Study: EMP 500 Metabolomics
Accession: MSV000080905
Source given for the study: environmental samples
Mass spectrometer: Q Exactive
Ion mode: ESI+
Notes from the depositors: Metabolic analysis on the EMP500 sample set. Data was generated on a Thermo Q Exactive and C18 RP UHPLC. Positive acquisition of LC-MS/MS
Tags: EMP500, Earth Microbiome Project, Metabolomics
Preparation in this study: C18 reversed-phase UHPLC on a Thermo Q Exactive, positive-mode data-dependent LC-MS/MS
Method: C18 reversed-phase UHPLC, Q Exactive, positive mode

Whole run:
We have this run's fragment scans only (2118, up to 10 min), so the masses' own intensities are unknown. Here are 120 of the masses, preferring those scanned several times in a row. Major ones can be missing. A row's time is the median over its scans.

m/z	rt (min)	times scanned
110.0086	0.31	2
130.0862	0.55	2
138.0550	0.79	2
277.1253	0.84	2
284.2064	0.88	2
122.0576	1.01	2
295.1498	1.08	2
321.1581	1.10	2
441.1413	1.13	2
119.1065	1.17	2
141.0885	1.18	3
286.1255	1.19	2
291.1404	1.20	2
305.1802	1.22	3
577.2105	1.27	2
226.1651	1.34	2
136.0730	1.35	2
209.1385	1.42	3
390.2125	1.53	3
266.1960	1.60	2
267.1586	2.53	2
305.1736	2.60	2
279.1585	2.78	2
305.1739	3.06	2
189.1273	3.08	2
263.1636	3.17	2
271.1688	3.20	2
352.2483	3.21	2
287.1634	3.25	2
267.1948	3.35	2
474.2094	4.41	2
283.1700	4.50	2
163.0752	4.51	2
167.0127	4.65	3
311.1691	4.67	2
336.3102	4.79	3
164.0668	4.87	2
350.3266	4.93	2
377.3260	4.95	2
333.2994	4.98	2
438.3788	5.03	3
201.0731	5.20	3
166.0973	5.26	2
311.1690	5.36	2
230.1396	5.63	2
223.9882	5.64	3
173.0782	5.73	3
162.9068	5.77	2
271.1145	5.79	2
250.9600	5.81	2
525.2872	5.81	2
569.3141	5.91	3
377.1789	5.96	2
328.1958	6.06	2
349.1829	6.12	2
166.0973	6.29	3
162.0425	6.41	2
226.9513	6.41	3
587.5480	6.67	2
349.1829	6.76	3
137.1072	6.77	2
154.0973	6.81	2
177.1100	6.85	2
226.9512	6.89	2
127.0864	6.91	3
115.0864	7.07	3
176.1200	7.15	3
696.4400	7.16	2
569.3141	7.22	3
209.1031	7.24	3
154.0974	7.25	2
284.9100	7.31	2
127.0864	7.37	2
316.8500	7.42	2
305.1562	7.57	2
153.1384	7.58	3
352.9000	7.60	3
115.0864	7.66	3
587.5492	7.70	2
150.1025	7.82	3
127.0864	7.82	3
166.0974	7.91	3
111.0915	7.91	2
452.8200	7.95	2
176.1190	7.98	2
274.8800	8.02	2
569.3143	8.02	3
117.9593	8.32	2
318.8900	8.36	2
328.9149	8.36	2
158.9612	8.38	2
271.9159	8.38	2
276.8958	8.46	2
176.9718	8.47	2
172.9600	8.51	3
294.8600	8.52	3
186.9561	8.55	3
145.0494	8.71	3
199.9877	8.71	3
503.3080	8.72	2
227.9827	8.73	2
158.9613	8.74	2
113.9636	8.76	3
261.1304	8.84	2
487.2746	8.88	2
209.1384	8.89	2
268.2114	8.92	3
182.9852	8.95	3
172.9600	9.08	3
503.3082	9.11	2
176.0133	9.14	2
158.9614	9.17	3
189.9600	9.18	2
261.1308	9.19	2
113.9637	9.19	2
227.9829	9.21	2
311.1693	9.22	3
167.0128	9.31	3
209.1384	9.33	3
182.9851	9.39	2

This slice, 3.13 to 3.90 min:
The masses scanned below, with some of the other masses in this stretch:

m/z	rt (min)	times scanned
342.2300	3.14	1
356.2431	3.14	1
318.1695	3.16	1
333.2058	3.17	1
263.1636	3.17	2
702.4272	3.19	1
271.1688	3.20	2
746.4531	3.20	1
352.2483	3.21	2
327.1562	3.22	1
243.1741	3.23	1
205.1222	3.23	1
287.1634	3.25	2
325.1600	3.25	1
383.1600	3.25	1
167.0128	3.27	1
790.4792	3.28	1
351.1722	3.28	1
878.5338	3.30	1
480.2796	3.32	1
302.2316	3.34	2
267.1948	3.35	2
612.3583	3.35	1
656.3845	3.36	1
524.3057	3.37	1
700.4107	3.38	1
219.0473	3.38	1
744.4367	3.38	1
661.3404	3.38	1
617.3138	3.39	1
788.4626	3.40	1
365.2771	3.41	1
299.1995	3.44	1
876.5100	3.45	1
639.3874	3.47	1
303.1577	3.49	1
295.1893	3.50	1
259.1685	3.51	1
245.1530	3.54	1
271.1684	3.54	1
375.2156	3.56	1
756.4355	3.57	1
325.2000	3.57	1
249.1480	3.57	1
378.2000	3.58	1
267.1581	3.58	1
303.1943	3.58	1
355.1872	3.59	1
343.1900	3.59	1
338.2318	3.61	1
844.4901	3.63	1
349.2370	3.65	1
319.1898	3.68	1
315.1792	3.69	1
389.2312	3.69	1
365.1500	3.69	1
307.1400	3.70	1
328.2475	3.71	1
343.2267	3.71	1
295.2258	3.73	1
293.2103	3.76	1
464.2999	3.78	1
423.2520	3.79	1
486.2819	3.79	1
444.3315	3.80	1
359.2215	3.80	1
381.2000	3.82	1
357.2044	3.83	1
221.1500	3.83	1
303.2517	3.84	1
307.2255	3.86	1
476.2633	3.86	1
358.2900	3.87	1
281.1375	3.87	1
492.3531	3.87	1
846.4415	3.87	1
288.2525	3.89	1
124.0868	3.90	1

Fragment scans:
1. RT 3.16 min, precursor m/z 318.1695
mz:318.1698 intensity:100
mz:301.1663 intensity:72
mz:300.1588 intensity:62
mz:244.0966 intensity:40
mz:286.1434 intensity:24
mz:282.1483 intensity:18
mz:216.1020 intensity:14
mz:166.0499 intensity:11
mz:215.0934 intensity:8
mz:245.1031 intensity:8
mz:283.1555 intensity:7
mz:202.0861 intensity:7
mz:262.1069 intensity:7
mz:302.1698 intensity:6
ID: Composition C18H24NO4+; not identified further. (p = 1.00).
Assigned peaks: m/z 318.1698 C18H24NO4+ precursor; m/z 301.1663 C18H23NO3+•; m/z 300.1588 C18H22NO3+ loss of H2O; m/z 286.1434 C17H20NO3+ loss of CH4O; m/z 282.1483 C18H20NO2+ loss of 2 H2O; m/z 262.1069 C14H16NO4+ loss of C4H8; m/z 244.0966 C14H14NO3+ loss of C4H10O; m/z 216.1020 C13H14NO2+ loss of C5H10O2; m/z 215.0934 C13H13NO2+•; m/z 202.0861 C12H12NO2+ loss of C6H12O2; m/z 166.0499 C8H8NO3+ loss of C10H16O

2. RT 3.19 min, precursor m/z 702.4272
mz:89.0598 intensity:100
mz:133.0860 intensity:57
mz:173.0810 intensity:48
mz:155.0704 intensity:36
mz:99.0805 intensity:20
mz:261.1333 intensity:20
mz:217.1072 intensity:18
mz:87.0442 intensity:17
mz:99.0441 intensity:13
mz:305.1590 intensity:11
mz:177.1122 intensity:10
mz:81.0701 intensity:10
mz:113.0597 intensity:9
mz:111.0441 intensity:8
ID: Tentative composition C32H64NO15+. (p = 0.51).
Assigned peaks: m/z 305.1590 C14H25O7+; m/z 261.1333 C12H21O6+; m/z 217.1072 C10H17O5+; m/z 177.1122 C8H17O4+; m/z 173.0810 C8H13O4+; m/z 155.0704 C8H11O3+; m/z 133.0860 C6H13O3+; m/z 113.0597 C6H9O2+; m/z 111.0441 C6H7O2+; m/z 99.0805 C6H11O+; m/z 99.0441 C5H7O2+; m/z 89.0598 C4H9O2+; m/z 87.0442 C4H7O2+; m/z 81.0701 C6H9+

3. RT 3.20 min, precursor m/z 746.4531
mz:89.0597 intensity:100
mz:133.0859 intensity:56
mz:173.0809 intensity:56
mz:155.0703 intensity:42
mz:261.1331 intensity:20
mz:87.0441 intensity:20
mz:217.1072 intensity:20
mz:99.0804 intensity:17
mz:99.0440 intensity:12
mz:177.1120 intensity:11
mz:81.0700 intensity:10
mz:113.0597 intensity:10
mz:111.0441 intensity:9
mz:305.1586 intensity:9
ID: Likely formula C34H64O16 ([M+NH4]+, ion C34H68NO16+). (p = 0.95).
Assigned peaks: m/z 305.1586 C14H25O7+; m/z 261.1331 C12H21O6+; m/z 217.1072 C10H17O5+; m/z 177.1120 C8H17O4+; m/z 173.0809 C8H13O4+; m/z 155.0703 C8H11O3+; m/z 133.0859 C6H13O3+; m/z 113.0597 C6H9O2+; m/z 111.0441 C6H7O2+; m/z 99.0804 C6H11O+; m/z 99.0440 C5H7O2+; m/z 89.0597 C4H9O2+; m/z 87.0441 C4H7O2+; m/z 81.0700 C6H9+

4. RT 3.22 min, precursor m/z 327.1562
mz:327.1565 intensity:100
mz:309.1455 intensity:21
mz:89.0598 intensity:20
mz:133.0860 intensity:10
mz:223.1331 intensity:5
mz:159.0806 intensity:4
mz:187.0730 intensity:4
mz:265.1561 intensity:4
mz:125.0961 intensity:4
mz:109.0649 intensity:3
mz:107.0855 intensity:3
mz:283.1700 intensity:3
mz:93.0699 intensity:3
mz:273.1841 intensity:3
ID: Likely formula C18H24O4 ([M+Na]+, ion C18H24NaO4+). (p = 0.99).
Assigned peaks: m/z 327.1565 C18H24NaO4+ precursor; m/z 309.1455 C18H22NaO3+ loss of H2O; m/z 265.1561 C17H22NaO+ loss of CH2O3; m/z 223.1331 C13H19O3+ loss of C5H5NaO; m/z 187.0730 C10H12NaO2+ loss of C8H12O2; m/z 159.0806 C11H11O+ loss of C7H13NaO3; m/z 125.0961 C8H13O+; m/z 109.0649 C7H9O+; m/z 107.0855 C8H11+; m/z 93.0699 C7H9+

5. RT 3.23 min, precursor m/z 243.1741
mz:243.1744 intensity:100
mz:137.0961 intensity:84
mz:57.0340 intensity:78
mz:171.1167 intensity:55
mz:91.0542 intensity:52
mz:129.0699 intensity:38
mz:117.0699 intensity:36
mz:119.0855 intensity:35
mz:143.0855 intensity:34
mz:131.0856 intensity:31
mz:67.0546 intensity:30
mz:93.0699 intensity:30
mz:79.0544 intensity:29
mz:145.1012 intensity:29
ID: Composition C17H23O+; not identified further. (p = 0.99).
Assigned peaks: m/z 243.1744 C17H23O+ precursor; m/z 171.1167 C13H15+ loss of C4H8O; m/z 145.1012 C11H13+ loss of C6H10O; m/z 143.0855 C11H11+ loss of C6H12O; m/z 137.0961 C9H13O+ loss of C8H10; m/z 131.0856 C10H11+ loss of C7H12O; m/z 129.0699 C10H9+ loss of C7H14O; m/z 119.0855 C9H11+ loss of C8H12O; m/z 117.0699 C9H9+ loss of C8H14O; m/z 93.0699 C7H9+ loss of C10H14O; m/z 91.0542 C7H7+ loss of C10H16O; m/z 79.0544 C6H7+ loss of C11H16O; m/z 67.0546 C5H7+ loss of C12H16O; m/z 57.0340 C3H5O+ loss of C14H18

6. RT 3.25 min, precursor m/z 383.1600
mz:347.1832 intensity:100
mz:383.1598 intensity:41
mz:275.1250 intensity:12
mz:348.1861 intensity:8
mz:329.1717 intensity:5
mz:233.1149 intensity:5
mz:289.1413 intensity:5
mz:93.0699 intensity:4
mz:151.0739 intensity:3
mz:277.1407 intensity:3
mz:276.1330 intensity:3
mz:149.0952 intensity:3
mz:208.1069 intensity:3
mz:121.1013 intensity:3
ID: Likely formula C18H29ClO5 ([M+Na]+, ion C18H29ClNaO5+). (p = 0.90).
Assigned peaks: m/z 383.1598 C18H29ClNaO5+ precursor; m/z 347.1832 C18H28NaO5+ loss of HCl; m/z 289.1413 C15H22NaO4+ loss of C3H7ClO; m/z 275.1250 C14H20NaO4+ loss of C4H9ClO; m/z 233.1149 C12H18NaO3+ loss of C6H11ClO2; m/z 93.0699 C7H9+

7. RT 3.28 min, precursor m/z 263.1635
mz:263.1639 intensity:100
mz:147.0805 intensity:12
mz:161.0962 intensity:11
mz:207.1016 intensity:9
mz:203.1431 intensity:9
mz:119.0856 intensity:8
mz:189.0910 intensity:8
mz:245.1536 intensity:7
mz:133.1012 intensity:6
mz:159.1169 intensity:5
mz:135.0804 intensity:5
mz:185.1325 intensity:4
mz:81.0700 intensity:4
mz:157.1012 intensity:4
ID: Level 3: related to the [M+H-H2O]+ ion of artemisinin, CC1CCC2C(C)C(=O)OC3OC4(C)CCC1C32OO4, with +CH2 -O (-1.9793 Da). That gives C16H23O3+. The scaffold is a hypothesis.
Assigned peaks: m/z 263.1639 C16H23O3+ precursor; m/z 245.1536 C16H21O2+ loss of H2O; m/z 207.1016 C12H15O3+ loss of C4H8; m/z 203.1431 C14H19O+ loss of C2H4O2; m/z 189.0910 C12H13O2+ loss of C4H10O; m/z 185.1325 C14H17+ loss of C2H6O3; m/z 161.0962 C11H13O+ loss of C5H10O2; m/z 159.1169 C12H15+ loss of C4H8O3; m/z 157.1012 C12H13+ loss of C4H10O3; m/z 147.0805 C10H11O+ loss of C6H12O2; m/z 135.0804 C9H11O+ loss of C7H12O2; m/z 133.1012 C10H13+ loss of C6H10O3; m/z 119.0856 C9H11+ loss of C7H12O3; m/z 81.0700 C6H9+ loss of C10H14O3

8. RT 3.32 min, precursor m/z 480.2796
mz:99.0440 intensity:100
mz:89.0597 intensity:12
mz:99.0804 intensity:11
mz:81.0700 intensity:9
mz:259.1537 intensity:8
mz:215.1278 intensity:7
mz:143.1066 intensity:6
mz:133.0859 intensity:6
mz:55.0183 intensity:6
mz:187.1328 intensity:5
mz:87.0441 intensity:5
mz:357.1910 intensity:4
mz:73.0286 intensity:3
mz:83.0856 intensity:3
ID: Likely formula C22H38O10 ([M+NH4]+, ion C22H42NO10+). (p = 0.98).
Assigned peaks: m/z 259.1537 C13H23O5+; m/z 215.1278 C11H19O4+; m/z 187.1328 C10H19O3+; m/z 143.1066 C8H15O2+; m/z 133.0859 C6H13O3+; m/z 99.0804 C6H11O+; m/z 99.0440 C5H7O2+; m/z 89.0597 C4H9O2+; m/z 87.0441 C4H7O2+; m/z 81.0700 C6H9+; m/z 55.0183 C3H3O+

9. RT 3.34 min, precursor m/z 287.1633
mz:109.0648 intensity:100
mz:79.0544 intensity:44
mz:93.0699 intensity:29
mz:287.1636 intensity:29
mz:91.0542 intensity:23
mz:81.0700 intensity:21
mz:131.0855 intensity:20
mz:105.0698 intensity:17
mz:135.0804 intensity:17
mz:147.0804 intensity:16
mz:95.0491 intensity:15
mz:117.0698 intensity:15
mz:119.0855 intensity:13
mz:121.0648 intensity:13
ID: Composition C18H23O3+; not identified further. (p = 0.99).
Assigned peaks: m/z 287.1636 C18H23O3+ precursor; m/z 147.0804 C10H11O+ loss of C8H12O2; m/z 135.0804 C9H11O+ loss of C9H12O2; m/z 131.0855 C10H11+ loss of C8H12O3; m/z 121.0648 C8H9O+ loss of C10H14O2; m/z 119.0855 C9H11+ loss of C9H12O3; m/z 117.0698 C9H9+ loss of C9H14O3; m/z 109.0648 C7H9O+ loss of C11H14O2; m/z 105.0698 C8H9+ loss of C10H14O3; m/z 95.0491 C6H7O+ loss of C12H16O2; m/z 93.0699 C7H9+ loss of C11H14O3; m/z 91.0542 C7H7+ loss of C11H16O3; m/z 81.0700 C6H9+; m/z 79.0544 C6H7+

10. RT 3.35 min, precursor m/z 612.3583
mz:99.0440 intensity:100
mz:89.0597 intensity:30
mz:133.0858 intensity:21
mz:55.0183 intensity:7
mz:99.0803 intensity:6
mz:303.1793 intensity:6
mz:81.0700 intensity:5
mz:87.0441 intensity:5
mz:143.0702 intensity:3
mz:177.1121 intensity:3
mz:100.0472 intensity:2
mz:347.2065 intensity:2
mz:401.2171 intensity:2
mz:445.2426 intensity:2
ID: Likely formula C28H50O13 ([M+NH4]+, ion C28H54NO13+). (p = 0.98).
Assigned peaks: m/z 303.1793 C15H27O6+; m/z 133.0858 C6H13O3+; m/z 99.0803 C6H11O+; m/z 99.0440 C5H7O2+; m/z 89.0597 C4H9O2+; m/z 87.0441 C4H7O2+; m/z 81.0700 C6H9+; m/z 55.0183 C3H3O+

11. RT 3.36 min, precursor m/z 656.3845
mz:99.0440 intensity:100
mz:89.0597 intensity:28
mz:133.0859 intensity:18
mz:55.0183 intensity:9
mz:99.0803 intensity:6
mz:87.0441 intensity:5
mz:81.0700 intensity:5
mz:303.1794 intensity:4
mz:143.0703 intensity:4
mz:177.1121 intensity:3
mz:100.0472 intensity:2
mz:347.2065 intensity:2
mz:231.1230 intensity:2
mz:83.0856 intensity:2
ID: Likely formula C30H54O14 ([M+NH4]+, ion C30H58NO14+). (p = 0.98).
Assigned peaks: m/z 303.1794 C15H27O6+; m/z 133.0859 C6H13O3+; m/z 99.0803 C6H11O+; m/z 99.0440 C5H7O2+; m/z 89.0597 C4H9O2+; m/z 87.0441 C4H7O2+; m/z 81.0700 C6H9+; m/z 55.0183 C3H3O+

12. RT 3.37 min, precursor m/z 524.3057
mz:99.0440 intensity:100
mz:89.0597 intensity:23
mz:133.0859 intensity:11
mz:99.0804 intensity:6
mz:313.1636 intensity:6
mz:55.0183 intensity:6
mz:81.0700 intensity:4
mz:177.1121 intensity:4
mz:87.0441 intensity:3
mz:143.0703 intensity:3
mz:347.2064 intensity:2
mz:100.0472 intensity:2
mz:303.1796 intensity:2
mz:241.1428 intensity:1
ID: Likely formula C24H42O11 ([M+NH4]+, ion C24H46NO11+). (p = 0.96).
Assigned peaks: m/z 177.1121 C8H17O4+; m/z 133.0859 C6H13O3+; m/z 99.0804 C6H11O+; m/z 99.0440 C5H7O2+; m/z 89.0597 C4H9O2+; m/z 81.0700 C6H9+; m/z 55.0183 C3H3O+

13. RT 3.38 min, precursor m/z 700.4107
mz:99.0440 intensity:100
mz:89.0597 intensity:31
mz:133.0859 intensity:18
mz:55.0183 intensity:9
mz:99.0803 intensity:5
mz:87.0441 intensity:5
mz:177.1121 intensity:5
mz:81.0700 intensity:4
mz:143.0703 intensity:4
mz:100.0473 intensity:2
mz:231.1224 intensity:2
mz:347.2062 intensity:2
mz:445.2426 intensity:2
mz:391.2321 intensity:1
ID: Likely formula C32H58O15 ([M+NH4]+, ion C32H62NO15+). (p = 0.99).
Assigned peaks: m/z 177.1121 C8H17O4+; m/z 133.0859 C6H13O3+; m/z 99.0803 C6H11O+; m/z 99.0440 C5H7O2+; m/z 89.0597 C4H9O2+; m/z 87.0441 C4H7O2+; m/z 81.0700 C6H9+; m/z 55.0183 C3H3O+

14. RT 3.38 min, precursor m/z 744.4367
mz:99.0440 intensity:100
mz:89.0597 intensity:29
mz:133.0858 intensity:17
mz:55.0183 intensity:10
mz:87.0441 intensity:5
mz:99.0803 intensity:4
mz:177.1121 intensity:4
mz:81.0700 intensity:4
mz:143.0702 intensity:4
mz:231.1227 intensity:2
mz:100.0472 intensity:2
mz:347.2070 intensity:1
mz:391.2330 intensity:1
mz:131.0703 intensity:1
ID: Likely formula C34H62O16 ([M+NH4]+, ion C34H66NO16+). (p = 0.99).
Assigned peaks: m/z 177.1121 C8H17O4+; m/z 133.0858 C6H13O3+; m/z 99.0803 C6H11O+; m/z 99.0440 C5H7O2+; m/z 89.0597 C4H9O2+; m/z 87.0441 C4H7O2+; m/z 55.0183 C3H3O+

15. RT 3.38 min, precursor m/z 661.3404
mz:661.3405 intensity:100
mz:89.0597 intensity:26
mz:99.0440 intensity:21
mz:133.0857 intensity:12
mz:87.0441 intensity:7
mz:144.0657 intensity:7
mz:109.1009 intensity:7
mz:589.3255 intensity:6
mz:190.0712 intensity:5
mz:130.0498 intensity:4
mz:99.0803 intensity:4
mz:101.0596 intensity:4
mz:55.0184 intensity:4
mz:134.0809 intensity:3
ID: Comes out with scan 11, and together they fit one molecule, C30H54O14, as [M+NH4]+ there and [M+Na]+ here. The ion is then C30H54NaO14+.
Assigned peaks: m/z 661.3405 C30H54NaO14+ precursor; m/z 133.0857 C6H13O3+; m/z 109.1009 C8H13+; m/z 101.0596 C5H9O2+; m/z 99.0803 C6H11O+; m/z 99.0440 C5H7O2+; m/z 89.0597 C4H9O2+; m/z 87.0441 C4H7O2+; m/z 55.0184 C3H3O+

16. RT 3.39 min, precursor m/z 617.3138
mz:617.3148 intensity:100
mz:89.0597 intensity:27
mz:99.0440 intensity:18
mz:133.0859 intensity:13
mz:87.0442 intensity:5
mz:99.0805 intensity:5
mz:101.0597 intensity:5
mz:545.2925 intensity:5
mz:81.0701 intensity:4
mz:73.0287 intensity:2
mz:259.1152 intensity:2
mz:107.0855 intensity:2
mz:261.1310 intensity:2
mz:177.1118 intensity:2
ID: Elutes with scan 10, and the two masses fit one molecule, C28H50O13, as [M+NH4]+ there and [M+Na]+ here. [M+Na]+ of C28H50O13; best candidate, uncertain: C#CCOCCOCCOCCOCCOCCOCCOCCOCCOCCOCCOCCOC(=O)C=C. (p = 0.64).
Ranked candidates for C28H50O13 [M+Na]+: C#CCOCCOCCOCCOCCOCCOCCOCCOCCOCCOCCOCCOC(=O)C=C 64%; not listed 36%
Assigned peaks: m/z 617.3148 C28H50NaO13+ precursor; m/z 545.2925 C25H46NaO11+ loss of C3H4O2; m/z 261.1310 C10H22NaO6+; m/z 259.1152 C10H20NaO6+; m/z 177.1118 C8H17O4+; m/z 133.0859 C6H13O3+; m/z 107.0855 C8H11+; m/z 101.0597 C5H9O2+; m/z 99.0805 C6H11O+; m/z 99.0440 C5H7O2+; m/z 89.0597 C4H9O2+; m/z 87.0442 C4H7O2+; m/z 81.0701 C6H9+; m/z 73.0287 C3H5O2+

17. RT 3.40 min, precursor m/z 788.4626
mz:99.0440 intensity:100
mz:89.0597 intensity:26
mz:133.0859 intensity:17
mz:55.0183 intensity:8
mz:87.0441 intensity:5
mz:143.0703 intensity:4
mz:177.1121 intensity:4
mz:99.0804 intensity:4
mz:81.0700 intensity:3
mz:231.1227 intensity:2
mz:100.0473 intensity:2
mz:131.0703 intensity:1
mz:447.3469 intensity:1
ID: Likely formula C36H66O17 ([M+NH4]+, ion C36H70NO17+). (p = 0.95).
Assigned peaks: m/z 177.1121 C8H17O4+; m/z 143.0703 C7H11O3+; m/z 133.0859 C6H13O3+; m/z 99.0440 C5H7O2+; m/z 89.0597 C4H9O2+; m/z 87.0441 C4H7O2+; m/z 55.0183 C3H3O+

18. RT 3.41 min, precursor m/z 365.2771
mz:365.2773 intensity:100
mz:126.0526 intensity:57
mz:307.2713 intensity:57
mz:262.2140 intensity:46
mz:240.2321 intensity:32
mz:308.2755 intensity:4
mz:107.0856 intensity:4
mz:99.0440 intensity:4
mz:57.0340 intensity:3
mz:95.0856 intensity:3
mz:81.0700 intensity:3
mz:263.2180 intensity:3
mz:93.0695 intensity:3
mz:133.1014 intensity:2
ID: Lauramidopropyl betaine, CCCCCCCCCCCC(=O)NCCC[N+](C)(C)CC(=O)[O-] or a close isomer (C19H38N2O3, [M+Na]+). (p = 0.91). Class: Carboxylic acids and derivatives.
Assigned peaks: m/z 365.2773 C19H38N2NaO3+ precursor; m/z 307.2713 C17H36N2NaO+ loss of C2H2O2; m/z 262.2140 C15H29NNaO+ loss of C4H9NO2; m/z 240.2321 C15H30NO+ loss of C4H8NNaO2; m/z 133.1014 C10H13+; m/z 126.0526 C4H9NNaO2+; m/z 107.0856 C8H11+; m/z 99.0440 C5H7O2+; m/z 95.0856 C7H11+; m/z 93.0695 C7H9+; m/z 81.0700 C6H9+; m/z 57.0340 C3H5O+

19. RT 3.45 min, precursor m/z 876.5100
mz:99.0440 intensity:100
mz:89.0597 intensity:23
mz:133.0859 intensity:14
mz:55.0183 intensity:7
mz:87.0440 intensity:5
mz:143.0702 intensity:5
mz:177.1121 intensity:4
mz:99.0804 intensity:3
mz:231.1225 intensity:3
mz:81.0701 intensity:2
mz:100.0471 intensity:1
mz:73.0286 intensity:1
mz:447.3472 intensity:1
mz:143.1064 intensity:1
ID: Tentative composition C40H78NO19+. (p = 0.66).
Assigned peaks: m/z 143.0702 C7H11O3+; m/z 133.0859 C6H13O3+; m/z 99.0440 C5H7O2+; m/z 89.0597 C4H9O2+; m/z 87.0440 C4H7O2+; m/z 55.0183 C3H3O+

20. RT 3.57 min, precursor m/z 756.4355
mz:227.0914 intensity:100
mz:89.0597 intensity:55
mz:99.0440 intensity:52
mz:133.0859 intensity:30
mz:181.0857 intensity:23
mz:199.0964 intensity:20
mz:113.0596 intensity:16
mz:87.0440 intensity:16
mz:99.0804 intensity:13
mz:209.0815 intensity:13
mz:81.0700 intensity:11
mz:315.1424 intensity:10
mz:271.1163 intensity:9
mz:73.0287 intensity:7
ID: Ranked ion formulas (unconfirmed): C35H66NO16+, score 0.72. Top candidate: [M+NH4]+ of C35H62O16. If C35H66NO16+: assigned ions: 315.1424 C15H23O7+, 271.1163 C13H19O6+, 227.0914 C11H15O5+, 209.0815 C11H13O4+, 199.0964 C10H15O4+, 181.0857 C10H13O3+, 133.0859 C6H13O3+, 113.0596 C6H9O2+, 99.0804 C6H11O+, 99.0440 C5H7O2+, 89.0597 C4H9O2+, 87.0440 C4H7O2+, 81.0700 C6H9+, 73.0287 C3H5O2+. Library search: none.

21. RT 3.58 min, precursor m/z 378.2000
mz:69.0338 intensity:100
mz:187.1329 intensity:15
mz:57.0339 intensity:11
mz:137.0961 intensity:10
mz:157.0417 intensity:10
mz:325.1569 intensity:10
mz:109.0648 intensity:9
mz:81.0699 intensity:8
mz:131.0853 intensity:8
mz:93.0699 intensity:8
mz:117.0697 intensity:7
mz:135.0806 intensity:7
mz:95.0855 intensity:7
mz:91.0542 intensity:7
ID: Small ions: 137.0961 C9H13O+, 135.0806 C9H11O+, 131.0853 C10H11+, 117.0697 C9H9+, 109.0648 C7H9O+, 95.0855 C7H11+, 93.0699 C7H9+, 91.0542 C7H7+, 81.0699 C6H9+, 69.0338 C4H5O+, 57.0339 C3H5O+. No confident formula. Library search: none.

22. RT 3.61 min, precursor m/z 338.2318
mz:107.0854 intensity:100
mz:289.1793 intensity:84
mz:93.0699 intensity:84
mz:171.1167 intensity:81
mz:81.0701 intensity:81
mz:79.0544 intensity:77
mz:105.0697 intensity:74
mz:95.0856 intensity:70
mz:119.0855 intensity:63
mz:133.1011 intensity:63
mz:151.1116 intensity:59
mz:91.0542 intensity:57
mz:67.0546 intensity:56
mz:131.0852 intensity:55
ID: Composition C19H32NO4+; not identified further. (p = 1.00).
Assigned peaks: m/z 289.1793 C18H25O3+; m/z 171.1167 C13H15+; m/z 151.1116 C10H15O+ loss of C9H17NO3; m/z 133.1011 C10H13+; m/z 131.0852 C10H11+; m/z 119.0855 C9H11+; m/z 107.0854 C8H11+; m/z 105.0697 C8H9+; m/z 95.0856 C7H11+; m/z 93.0699 C7H9+; m/z 91.0542 C7H7+; m/z 81.0701 C6H9+; m/z 79.0544 C6H7+; m/z 67.0546 C5H7+

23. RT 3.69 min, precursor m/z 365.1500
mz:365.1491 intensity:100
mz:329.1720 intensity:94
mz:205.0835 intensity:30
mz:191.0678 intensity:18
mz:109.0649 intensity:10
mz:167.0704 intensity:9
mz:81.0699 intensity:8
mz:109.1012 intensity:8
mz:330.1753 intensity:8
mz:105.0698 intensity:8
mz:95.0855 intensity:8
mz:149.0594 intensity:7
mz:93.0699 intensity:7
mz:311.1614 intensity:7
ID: Small ions: 109.1012 C8H13+, 109.0649 C7H9O+, 105.0698 C8H9+, 95.0855 C7H11+, 93.0699 C7H9+, 81.0699 C6H9+. No confident formula. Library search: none.

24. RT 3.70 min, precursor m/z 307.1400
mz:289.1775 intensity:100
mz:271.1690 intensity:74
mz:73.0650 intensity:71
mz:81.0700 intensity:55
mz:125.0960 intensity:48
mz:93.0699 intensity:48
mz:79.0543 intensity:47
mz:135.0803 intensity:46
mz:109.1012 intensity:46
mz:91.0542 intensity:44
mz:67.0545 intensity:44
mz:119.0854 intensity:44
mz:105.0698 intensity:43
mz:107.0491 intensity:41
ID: Small ions: 119.0854 C9H11+, 109.1012 C8H13+, 107.0491 C7H7O+, 105.0698 C8H9+, 93.0699 C7H9+, 91.0542 C7H7+, 81.0700 C6H9+, 79.0543 C6H7+, 73.0650 C4H9O+, 67.0545 C5H7+. No confident formula. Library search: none.

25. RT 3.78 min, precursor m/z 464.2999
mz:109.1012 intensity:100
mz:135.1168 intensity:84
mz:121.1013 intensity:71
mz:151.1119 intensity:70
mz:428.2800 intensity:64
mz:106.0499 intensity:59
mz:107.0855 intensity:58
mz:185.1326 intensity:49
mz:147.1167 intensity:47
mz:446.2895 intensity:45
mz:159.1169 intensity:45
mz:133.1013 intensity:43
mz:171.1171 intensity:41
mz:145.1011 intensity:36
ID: Composition C26H42NO6+; not identified further. (p = 1.00).
Assigned peaks: m/z 446.2895 C26H40NO5+ loss of H2O; m/z 428.2800 C26H38NO4+ loss of 2 H2O; m/z 185.1326 C14H17+; m/z 171.1171 C13H15+; m/z 159.1169 C12H15+; m/z 151.1119 C10H15O+; m/z 147.1167 C11H15+; m/z 145.1011 C11H13+; m/z 135.1168 C10H15+; m/z 133.1013 C10H13+; m/z 121.1013 C9H13+; m/z 109.1012 C8H13+; m/z 107.0855 C8H11+; m/z 106.0499 C3H8NO3+

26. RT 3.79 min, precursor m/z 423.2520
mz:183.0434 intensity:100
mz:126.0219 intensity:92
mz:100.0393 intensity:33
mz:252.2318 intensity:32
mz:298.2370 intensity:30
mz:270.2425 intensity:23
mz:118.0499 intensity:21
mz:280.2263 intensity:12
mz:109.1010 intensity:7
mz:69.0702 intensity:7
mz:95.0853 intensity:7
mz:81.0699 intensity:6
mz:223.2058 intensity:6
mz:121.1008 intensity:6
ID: Small ions: 121.1008 C9H13+, 118.0499 C4H8NO3+, 109.1010 C8H13+, 100.0393 C4H6NO2+, 95.0853 C7H11+, 81.0699 C6H9+, 69.0702 C5H9+. Ranked ion formulas (unconfirmed): C19H39N2O6S+, score 0.17. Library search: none.

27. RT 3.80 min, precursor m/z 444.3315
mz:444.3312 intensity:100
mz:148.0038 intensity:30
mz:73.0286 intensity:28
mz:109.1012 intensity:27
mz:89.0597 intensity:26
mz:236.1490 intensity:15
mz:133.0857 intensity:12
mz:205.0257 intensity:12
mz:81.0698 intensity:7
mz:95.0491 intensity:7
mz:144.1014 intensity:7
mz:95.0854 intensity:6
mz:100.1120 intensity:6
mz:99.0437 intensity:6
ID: lyso-DGTS or lyso-DGTA betaine lipid; LDGTS 14:1; C24H45NO6; [M+H]+.
Assigned peaks: m/z 444.3312 C24H46NO6+ precursor; m/z 236.1490 C10H22NO5+; m/z 144.1014 C7H14NO2+; m/z 109.1012 C8H13+; m/z 100.1120 C6H14N+; m/z 99.0437 C5H7O2+; m/z 95.0854 C7H11+; m/z 95.0491 C6H7O+; m/z 81.0698 C6H9+; m/z 73.0286 C3H5O2+

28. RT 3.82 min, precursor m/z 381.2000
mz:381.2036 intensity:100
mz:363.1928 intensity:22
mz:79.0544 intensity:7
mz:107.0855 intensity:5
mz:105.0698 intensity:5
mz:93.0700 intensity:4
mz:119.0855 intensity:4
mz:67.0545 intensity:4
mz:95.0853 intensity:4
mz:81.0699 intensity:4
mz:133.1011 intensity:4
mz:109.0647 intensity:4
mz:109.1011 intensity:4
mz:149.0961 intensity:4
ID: Small ions: 149.0961 C10H13O+, 133.1011 C10H13+, 119.0855 C9H11+, 109.1011 C8H13+, 107.0855 C8H11+, 105.0698 C8H9+, 95.0853 C7H11+, 93.0700 C7H9+, 81.0699 C6H9+, 79.0544 C6H7+, 67.0545 C5H7+. Ranked ion formulas (unconfirmed): C19H29N2O6+, score 0.48. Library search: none.

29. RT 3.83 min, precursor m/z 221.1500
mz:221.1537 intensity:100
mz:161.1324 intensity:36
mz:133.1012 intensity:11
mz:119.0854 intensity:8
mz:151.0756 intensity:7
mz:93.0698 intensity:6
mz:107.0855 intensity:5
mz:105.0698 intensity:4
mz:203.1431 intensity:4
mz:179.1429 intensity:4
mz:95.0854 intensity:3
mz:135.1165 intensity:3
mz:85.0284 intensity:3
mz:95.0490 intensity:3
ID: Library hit: 5-Dodecanolide; C12H22O2; [M+Na]+; CCCCCCCC1CCCC(=O)O1.
Assigned peaks: m/z 221.1537 C12H22NaO2+ precursor; m/z 179.1429 C12H19O+; m/z 161.1324 C12H17+; m/z 135.1165 C10H15+; m/z 133.1012 C10H13+; m/z 119.0854 C9H11+; m/z 107.0855 C8H11+; m/z 105.0698 C8H9+; m/z 95.0854 C7H11+ loss of C5H11NaO2; m/z 93.0698 C7H9+; m/z 85.0284 C4H5O2+ loss of C8H17Na

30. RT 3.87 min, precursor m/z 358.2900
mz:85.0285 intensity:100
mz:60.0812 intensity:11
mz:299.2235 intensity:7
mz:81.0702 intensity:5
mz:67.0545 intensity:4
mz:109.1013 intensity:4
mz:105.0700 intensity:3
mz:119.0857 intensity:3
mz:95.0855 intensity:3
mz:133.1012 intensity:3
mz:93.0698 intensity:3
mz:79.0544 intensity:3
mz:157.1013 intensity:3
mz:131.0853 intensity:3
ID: Small ions: 85.0285 C4H5O2+, 81.0702 C6H9+, 60.0812 C3H10N+. No confident formula. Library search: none.

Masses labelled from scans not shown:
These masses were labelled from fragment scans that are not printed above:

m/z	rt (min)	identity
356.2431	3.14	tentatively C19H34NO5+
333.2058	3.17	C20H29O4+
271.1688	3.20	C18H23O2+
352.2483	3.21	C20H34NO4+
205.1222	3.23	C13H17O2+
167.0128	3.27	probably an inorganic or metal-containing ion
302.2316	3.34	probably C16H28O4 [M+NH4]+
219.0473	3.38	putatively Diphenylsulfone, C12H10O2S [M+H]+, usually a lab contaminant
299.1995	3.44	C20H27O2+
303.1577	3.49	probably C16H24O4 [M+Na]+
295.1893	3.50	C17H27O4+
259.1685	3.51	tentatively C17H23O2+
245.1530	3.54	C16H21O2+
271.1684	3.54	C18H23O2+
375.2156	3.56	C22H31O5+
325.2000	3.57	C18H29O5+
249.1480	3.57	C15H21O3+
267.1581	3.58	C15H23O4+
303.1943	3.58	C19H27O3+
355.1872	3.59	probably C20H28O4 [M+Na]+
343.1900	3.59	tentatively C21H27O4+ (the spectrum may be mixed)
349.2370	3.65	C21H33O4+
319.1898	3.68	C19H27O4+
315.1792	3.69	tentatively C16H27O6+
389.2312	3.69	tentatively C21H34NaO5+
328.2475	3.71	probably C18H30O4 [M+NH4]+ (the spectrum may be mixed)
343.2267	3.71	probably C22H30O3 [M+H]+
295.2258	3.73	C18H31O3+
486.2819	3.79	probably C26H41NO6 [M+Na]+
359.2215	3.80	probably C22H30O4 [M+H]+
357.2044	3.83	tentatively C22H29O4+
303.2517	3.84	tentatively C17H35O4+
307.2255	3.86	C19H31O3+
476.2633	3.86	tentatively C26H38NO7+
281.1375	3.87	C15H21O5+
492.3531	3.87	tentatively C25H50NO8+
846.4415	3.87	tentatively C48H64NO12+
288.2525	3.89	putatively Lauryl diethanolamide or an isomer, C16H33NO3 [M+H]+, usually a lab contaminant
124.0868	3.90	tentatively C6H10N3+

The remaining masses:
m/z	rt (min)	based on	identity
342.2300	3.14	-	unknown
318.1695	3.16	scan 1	C18H24NO4+
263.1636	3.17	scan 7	C16H23O3+
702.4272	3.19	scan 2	tentatively C32H64NO15+, in a PEG-type series, so probably a contaminant
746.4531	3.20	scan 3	probably C34H64O16 [M+NH4]+, in a PEG-type series, so probably a contaminant
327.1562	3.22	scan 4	probably C18H24O4 [M+Na]+
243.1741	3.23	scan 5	C17H23O+
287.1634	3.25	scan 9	C18H23O3+
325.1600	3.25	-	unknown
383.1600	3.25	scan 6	probably C18H29ClO5 [M+Na]+
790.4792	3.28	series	probably an ethoxylated polymer, in a series 44.026 Da apart in neutral mass
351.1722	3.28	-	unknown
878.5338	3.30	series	probably an ethoxylated polymer, in a series 44.026 Da apart in neutral mass
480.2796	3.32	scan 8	probably C22H38O10 [M+NH4]+
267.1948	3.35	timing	probably [M+H-H2O]+ of the molecule that gives 302.2316 (C16H28O4)
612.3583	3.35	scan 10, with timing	probably [M+NH4]+ of the molecule that gives 617.3138 (C28H50O13), usually a lab contaminant
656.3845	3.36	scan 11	probably C30H54O14 [M+NH4]+, in a PEG-type series, so probably a contaminant
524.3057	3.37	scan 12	probably C24H42O11 [M+NH4]+
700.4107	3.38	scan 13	probably C32H58O15 [M+NH4]+, in a PEG-type series, so probably a contaminant
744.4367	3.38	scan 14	probably C34H62O16 [M+NH4]+, in a PEG-type series, so probably a contaminant
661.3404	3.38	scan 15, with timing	probably [M+Na]+ of the molecule that gives 656.3845 (C30H54O14), in a PEG-type series, so probably a contaminant
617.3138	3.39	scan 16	tentatively C#CCOCCOCCOCCOCCOCCOCCOCCOCCOCCOCCOCCOC(=O)C=C, C28H50O13 [M+Na]+, usually a lab contaminant
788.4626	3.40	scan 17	probably C36H66O17 [M+NH4]+, in a PEG-type series, so probably a contaminant
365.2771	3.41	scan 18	Lauramidopropyl betaine or an isomer, C19H38N2O3 [M+Na]+, usually a lab contaminant
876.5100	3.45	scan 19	tentatively C40H78NO19+
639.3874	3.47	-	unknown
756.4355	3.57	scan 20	unknown
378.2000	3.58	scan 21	unknown
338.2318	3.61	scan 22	C19H32NO4+
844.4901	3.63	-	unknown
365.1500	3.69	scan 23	unknown
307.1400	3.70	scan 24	unknown
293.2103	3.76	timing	probably [M+H-H2O]+ of the molecule that gives 328.2475 (C18H30O4)
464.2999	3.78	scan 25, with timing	probably [M+H]+ of the molecule that gives 486.2819 (C26H41NO6)
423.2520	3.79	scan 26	unknown
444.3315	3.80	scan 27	LDGTS 14:1, C24H45NO6 [M+H]+
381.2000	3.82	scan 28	unknown
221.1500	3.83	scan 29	putatively 5-Dodecanolide, C12H22O2 [M+Na]+
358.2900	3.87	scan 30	unknown

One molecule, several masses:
- At 3.34 min, 2 masses probably come from one molecule, C16H28O4: 302.2316 [M+NH4]+ and 267.1948 [M+H-H2O]+.
- At 3.36 min, 2 masses probably come from one molecule, C30H54O14, in a PEG-type series, so probably a contaminant: 656.3845 [M+NH4]+ and 661.3404 [M+Na]+.
- At 3.39 min, 2 masses probably come from one molecule, tentatively C#CCOCCOCCOCCOCCOCCOCCOCCOCCOCCOCCOCCOC(=O)C=C (C28H50O13), usually a lab contaminant: 617.3138 [M+Na]+ and 612.3583 [M+NH4]+.
- At 3.71 min, 2 masses probably come from one molecule, C18H30O4: 328.2475 [M+NH4]+ and 293.2103 [M+H-H2O]+.
- At 3.79 min, 2 masses probably come from one molecule, C26H41NO6: 486.2819 [M+Na]+ and 464.2999 [M+H]+.